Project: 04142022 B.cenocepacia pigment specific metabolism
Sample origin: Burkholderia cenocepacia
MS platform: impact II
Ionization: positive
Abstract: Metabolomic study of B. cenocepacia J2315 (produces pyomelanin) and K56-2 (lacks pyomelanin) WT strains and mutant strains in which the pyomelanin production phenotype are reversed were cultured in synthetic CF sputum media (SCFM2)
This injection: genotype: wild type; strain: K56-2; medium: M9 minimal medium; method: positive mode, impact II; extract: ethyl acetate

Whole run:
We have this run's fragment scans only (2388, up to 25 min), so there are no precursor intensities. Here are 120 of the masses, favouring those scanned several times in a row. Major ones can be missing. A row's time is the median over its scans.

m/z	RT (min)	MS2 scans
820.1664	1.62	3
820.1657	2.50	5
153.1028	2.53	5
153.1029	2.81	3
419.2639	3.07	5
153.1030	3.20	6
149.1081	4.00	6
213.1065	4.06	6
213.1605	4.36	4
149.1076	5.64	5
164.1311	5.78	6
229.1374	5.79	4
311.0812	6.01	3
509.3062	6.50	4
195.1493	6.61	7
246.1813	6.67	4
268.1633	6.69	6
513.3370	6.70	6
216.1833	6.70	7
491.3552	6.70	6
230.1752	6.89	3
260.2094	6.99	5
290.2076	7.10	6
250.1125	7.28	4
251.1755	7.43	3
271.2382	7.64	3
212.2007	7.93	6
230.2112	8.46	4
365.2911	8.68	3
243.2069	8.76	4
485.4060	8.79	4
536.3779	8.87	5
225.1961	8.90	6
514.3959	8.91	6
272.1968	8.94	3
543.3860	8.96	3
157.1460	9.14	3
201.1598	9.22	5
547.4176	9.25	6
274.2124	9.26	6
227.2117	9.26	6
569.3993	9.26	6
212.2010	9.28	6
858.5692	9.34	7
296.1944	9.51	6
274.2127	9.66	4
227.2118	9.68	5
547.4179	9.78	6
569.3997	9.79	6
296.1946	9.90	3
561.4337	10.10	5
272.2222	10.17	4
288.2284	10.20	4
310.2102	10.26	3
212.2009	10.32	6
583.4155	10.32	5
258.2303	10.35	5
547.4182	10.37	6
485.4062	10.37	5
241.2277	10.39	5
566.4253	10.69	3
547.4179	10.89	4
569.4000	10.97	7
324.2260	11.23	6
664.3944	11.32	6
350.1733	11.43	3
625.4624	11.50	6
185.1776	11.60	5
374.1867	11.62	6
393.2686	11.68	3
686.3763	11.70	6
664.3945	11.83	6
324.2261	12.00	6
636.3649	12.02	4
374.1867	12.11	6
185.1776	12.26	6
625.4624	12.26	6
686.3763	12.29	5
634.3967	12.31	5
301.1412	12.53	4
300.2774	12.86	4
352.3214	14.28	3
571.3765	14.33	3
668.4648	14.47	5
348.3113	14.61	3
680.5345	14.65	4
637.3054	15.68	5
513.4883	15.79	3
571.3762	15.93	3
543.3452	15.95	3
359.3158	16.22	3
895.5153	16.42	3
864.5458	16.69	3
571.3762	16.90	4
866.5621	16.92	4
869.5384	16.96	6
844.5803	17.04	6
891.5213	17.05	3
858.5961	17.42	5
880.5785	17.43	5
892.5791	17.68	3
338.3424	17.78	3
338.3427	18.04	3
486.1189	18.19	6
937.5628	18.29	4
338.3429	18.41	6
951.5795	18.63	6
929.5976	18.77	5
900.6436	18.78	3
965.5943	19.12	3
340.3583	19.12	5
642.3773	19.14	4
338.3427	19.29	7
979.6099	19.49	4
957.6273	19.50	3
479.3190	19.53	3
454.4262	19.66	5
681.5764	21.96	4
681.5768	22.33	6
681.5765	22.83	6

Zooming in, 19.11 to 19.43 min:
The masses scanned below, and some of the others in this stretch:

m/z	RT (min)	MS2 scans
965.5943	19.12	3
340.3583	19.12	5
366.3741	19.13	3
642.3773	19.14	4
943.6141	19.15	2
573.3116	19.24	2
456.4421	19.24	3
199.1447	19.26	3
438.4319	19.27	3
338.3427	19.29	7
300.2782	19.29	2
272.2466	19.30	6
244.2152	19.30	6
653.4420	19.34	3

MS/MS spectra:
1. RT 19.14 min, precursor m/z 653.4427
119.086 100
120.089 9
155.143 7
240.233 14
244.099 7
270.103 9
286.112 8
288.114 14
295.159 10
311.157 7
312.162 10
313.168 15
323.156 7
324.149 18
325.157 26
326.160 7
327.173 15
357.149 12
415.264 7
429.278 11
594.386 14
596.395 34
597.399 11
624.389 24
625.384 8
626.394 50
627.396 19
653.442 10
Tentative composition C40H61O7+. This ion alone may not settle the call.

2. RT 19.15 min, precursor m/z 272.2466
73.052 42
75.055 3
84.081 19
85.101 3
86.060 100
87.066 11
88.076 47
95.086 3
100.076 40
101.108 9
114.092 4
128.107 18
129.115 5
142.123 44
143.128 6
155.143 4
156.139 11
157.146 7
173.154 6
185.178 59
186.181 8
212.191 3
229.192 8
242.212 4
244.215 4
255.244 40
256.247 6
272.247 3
Low-mass fragments fit 101.108 C5H13N2+. No confident formula. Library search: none.

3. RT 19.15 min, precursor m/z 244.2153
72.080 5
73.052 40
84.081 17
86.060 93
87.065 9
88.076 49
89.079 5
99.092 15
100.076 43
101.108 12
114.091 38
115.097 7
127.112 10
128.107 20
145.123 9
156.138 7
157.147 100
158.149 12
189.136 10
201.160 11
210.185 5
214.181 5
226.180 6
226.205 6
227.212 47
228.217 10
Low-mass fragments fit 101.108 C5H13N2+, 99.092 C5H11N2+. No confident formula. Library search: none.

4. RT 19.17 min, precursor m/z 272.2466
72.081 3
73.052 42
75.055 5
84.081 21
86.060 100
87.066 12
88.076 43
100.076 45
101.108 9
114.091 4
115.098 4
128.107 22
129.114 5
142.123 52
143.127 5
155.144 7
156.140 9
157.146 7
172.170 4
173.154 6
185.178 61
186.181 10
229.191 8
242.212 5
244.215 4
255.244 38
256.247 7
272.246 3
Low-mass fragments fit 101.108 C5H13N2+. No confident formula. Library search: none.

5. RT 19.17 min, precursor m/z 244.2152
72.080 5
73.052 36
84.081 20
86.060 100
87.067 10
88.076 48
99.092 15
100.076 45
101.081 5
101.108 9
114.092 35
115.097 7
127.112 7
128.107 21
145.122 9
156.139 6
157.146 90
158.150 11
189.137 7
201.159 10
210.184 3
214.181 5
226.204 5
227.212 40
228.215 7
Low-mass fragments fit 101.108 C5H13N2+, 99.092 C5H11N2+. No confident formula. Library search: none.

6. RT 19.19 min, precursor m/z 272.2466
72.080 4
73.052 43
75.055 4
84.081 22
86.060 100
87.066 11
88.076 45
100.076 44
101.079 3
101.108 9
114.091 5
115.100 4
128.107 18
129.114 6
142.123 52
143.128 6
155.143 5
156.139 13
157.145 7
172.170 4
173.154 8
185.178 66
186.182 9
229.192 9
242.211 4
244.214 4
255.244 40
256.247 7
Low-mass fragments fit 101.108 C5H13N2+. No confident formula. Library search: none.

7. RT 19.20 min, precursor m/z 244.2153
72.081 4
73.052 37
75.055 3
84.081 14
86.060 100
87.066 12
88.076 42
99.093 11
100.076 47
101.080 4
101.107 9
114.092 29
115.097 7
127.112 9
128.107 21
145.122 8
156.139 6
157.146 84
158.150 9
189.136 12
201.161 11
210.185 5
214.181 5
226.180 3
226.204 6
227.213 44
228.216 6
Low-mass fragments fit 99.093 C5H11N2+. No confident formula. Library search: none.

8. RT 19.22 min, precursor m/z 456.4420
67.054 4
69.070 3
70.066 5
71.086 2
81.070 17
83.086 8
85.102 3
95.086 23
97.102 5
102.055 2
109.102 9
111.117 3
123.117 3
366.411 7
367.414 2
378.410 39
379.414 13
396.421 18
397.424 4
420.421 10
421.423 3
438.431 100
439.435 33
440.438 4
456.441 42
Probably Cer 28:0;O2, C28H57NO3, as [M+H]+. Confidence 0.85.
Assigned peaks: 70.066: C4H8N+; 81.070: C6H9+; 83.086: C6H11+; 95.086: C7H11+; 97.102: C7H13+; 109.102: C8H13+; 366.411: C25H52N+; 378.410: C26H52N+; 396.421: C26H54NO+; 420.421: C28H54NO+; 438.431: C28H56NO2+; 456.441: C28H58NO3+ precursor

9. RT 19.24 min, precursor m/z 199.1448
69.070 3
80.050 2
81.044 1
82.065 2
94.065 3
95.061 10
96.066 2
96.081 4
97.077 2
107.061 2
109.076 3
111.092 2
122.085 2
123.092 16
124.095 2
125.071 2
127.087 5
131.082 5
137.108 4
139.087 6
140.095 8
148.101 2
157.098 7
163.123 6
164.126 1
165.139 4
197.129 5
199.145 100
Tentative composition C10H19N2O2+. Confidence 0.76.
Assigned peaks: 69.070: C5H9+; 80.050: C5H6N+; 81.044: C4H5N2+; 82.065: C5H8N+; 94.065: C6H8N+; 95.061: C5H7N2+; 96.081: C6H10N+; 97.077: C5H9N2+; 107.061: C6H7N2+; 109.076: C6H9N2+; 111.092: C6H11N2+; 123.092: C7H11N2+; 125.071: C6H9N2O+; 127.087: C6H11N2O+; 131.082: C5H11N2O2+; 137.108: C8H13N2+; 139.087: C7H11N2O+; 157.098: C7H13N2O2+; 163.123: C10H15N2+; 199.145: C10H19N2O2+ precursor

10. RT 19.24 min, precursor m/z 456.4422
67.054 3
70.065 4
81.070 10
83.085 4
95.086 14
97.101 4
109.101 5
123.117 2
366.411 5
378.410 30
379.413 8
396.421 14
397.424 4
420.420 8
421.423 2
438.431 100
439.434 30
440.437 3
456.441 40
Probably Cer 28:0;O2, C28H57NO3, as [M+H]+. Confidence 0.85.
Assigned peaks: 81.070: C6H9+; 83.085: C6H11+; 95.086: C7H11+; 109.101: C8H13+; 366.411: C25H52N+; 378.410: C26H52N+; 396.421: C26H54NO+; 420.420: C28H54NO+; 438.431: C28H56NO2+; 456.441: C28H58NO3+ precursor

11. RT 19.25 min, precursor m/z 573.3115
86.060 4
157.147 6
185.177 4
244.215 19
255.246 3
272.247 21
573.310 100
[M+Na]+ of C34H47O4P; best candidate, uncertain: bis(2,4-ditert-butylphenyl) phenyl phosphate, CC(C)(C)c1ccc(OP(=O)(Oc2ccccc2)Oc2ccc(C(C)(C)C)cc2C(C)(C)C)c(C(C)(C)C)c1. This ion alone may not settle the call. Confidence 0.62.

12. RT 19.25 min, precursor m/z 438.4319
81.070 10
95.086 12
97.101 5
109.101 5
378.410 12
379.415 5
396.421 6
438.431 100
Elutes with scan 8, and the two masses fit one molecule, C28H57NO3, as [M+H]+ there and [M+H-H2O]+ here. Tentatively the lipid Cer 28:0;O2 (C28H57NO3, [M+H-H2O]+). This ion alone may not settle the call. Confidence 0.53.
Assigned peaks: 81.070: C6H9+; 95.086: C7H11+; 97.101: C7H13+; 109.101: C8H13+; 378.410: C26H52N+; 396.421: C26H54NO+; 438.431: C28H56NO2+ precursor

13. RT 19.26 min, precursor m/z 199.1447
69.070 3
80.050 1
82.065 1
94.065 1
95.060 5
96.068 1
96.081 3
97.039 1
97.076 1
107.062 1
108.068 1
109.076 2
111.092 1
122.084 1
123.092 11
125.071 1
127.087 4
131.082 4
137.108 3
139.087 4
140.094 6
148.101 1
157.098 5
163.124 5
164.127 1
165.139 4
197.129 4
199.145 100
Tentative composition C10H19N2O2+. Confidence 0.76.
Assigned peaks: 69.070: C5H9+; 80.050: C5H6N+; 82.065: C5H8N+; 94.065: C6H8N+; 95.060: C5H7N2+; 96.081: C6H10N+; 97.039: C4H5N2O+; 97.076: C5H9N2+; 108.068: C6H8N2+•; 109.076: C6H9N2+; 111.092: C6H11N2+; 122.084: C7H10N2+•; 123.092: C7H11N2+; 125.071: C6H9N2O+; 127.087: C6H11N2O+; 131.082: C5H11N2O2+; 137.108: C8H13N2+; 139.087: C7H11N2O+; 157.098: C7H13N2O2+; 199.145: C10H19N2O2+ precursor

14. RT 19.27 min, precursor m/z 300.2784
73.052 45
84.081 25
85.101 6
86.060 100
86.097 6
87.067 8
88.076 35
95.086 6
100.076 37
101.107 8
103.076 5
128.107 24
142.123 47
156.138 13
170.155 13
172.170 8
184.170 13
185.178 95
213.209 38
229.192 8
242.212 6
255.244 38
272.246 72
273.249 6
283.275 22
Losses from the precursor: C2H4 to 272.246. Low-mass fragments fit 100.076 C5H10NO+, 95.086 C7H11+, 88.076 C4H10NO+, 86.060 C4H8NO+, 85.101 C6H13+, 84.081 C5H10N+. Possible markers: 84.081 (lysine or pipecolate immonium). No confident formula. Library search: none.

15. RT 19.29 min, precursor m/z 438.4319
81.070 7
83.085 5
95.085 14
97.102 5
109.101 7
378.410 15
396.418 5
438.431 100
Appears at about the same time as scan 8, and together they fit one molecule, C28H57NO3, as [M+H]+ there and [M+H-H2O]+ here. Tentatively the lipid Cer 28:0;O2 (C28H57NO3, [M+H-H2O]+). This ion alone may not settle the call. Confidence 0.52.
Assigned peaks: 81.070: C6H9+; 83.085: C6H11+; 95.085: C7H11+; 97.102: C7H13+; 109.101: C8H13+; 378.410: C26H52N+; 396.418: C26H54NO+; 438.431: C28H56NO2+ precursor

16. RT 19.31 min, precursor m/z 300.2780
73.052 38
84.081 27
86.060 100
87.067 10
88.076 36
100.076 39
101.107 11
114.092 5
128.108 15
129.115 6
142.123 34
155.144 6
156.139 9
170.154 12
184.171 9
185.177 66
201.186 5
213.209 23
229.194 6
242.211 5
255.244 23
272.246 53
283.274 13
Losses from the precursor: C2H4 to 272.246. Low-mass fragments fit 88.076 C4H10NO+, 86.060 C4H8NO+, 84.081 C5H10N+. Possible markers: 84.081 (lysine or pipecolate immonium). No confident formula. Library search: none.

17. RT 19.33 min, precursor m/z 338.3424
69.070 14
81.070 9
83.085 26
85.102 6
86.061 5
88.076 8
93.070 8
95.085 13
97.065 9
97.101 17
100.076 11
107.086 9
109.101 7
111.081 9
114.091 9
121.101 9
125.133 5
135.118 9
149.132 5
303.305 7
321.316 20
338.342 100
Tentatively the lipid FA 22:1 amide (C22H43NO, [M+H]+). Confidence 0.55.
Assigned peaks: 69.070: C5H9+; 81.070: C6H9+; 83.085: C6H11+; 85.102: C6H13+; 86.061: C4H8NO+; 88.076: C4H10NO+; 93.070: C7H9+; 95.085: C7H11+; 97.065: C6H9O+; 97.101: C7H13+; 100.076: C5H10NO+; 107.086: C8H11+; 109.101: C8H13+; 111.081: C7H11O+; 114.091: C6H12NO+; 121.101: C9H13+; 125.133: C9H17+; 135.118: C10H15+; 149.132: C11H17+; 303.305: C22H39+; 321.316: C22H41O+; 338.342: C22H44NO+ precursor

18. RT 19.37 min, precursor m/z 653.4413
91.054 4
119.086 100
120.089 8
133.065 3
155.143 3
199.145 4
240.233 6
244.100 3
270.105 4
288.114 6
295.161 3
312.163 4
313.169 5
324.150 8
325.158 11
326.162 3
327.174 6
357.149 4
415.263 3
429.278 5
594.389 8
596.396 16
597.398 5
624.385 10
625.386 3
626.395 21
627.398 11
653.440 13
Tentative composition C40H61O7+. This ion alone may not settle the call. Confidence 0.69.
Assigned peaks: 91.054: C7H7+; 119.086: C9H11+; 325.158: C24H21O+; 327.174: C24H23O+; 357.149: C24H21O3+; 653.440: C40H61O7+ precursor

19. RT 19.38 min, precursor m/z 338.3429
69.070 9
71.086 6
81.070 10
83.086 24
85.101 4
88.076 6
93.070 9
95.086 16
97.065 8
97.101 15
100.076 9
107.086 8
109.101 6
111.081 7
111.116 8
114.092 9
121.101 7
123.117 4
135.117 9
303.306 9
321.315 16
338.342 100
Ion C22H44NO+, likely [M+H]+ of C22H43NO; structure open. Confidence 0.93. Likely class: Fatty Acyls.
Assigned peaks: 69.070: C5H9+; 71.086: C5H11+; 81.070: C6H9+; 83.086: C6H11+; 85.101: C6H13+; 88.076: C4H10NO+; 93.070: C7H9+; 95.086: C7H11+; 97.065: C6H9O+; 97.101: C7H13+; 100.076: C5H10NO+; 107.086: C8H11+; 109.101: C8H13+; 111.081: C7H11O+; 111.116: C8H15+; 114.092: C6H12NO+; 121.101: C9H13+; 123.117: C9H15+; 135.117: C10H15+; 303.306: C22H39+; 321.315: C22H41O+; 338.342: C22H44NO+ precursor

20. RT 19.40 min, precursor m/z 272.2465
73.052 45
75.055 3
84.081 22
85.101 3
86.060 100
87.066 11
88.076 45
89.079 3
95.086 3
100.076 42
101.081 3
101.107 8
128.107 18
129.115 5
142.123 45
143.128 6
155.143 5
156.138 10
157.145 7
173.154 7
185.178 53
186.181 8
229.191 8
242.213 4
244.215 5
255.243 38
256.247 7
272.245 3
No confident formula. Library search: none.

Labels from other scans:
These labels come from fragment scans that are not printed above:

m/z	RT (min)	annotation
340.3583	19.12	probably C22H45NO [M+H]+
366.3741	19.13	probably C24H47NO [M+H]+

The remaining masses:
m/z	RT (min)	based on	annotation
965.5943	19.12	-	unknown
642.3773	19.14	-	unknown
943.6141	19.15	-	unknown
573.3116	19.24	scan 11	tentatively bis(2,4-ditert-butylphenyl) phenyl phosphate, C34H47O4P [M+Na]+, usually a lab contaminant
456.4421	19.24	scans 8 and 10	likely Cer 28:0;O2, C28H57NO3 [M+H]+
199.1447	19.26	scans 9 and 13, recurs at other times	tentatively C10H19N2O2+ (perhaps background, or a peak's tail)
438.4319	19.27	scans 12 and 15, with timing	probably [M+H-H2O]+ of the molecule that gives 456.4421 (likely Cer 28:0;O2)
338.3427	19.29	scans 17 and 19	tentatively FA 22:1 amide, C22H43NO [M+H]+, usually a lab contaminant
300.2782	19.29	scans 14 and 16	unknown
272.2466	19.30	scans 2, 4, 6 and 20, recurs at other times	unknown (perhaps background, or a peak's tail)
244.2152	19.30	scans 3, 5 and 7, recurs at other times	unknown (perhaps background, or a peak's tail)
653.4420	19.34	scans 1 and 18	tentatively C40H61O7+

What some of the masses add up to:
- At 19.24 min, 2 masses probably come from one molecule, likely Cer 28:0;O2 (C28H57NO3): 456.4421 [M+H]+ and 438.4319 [M+H-H2O]+.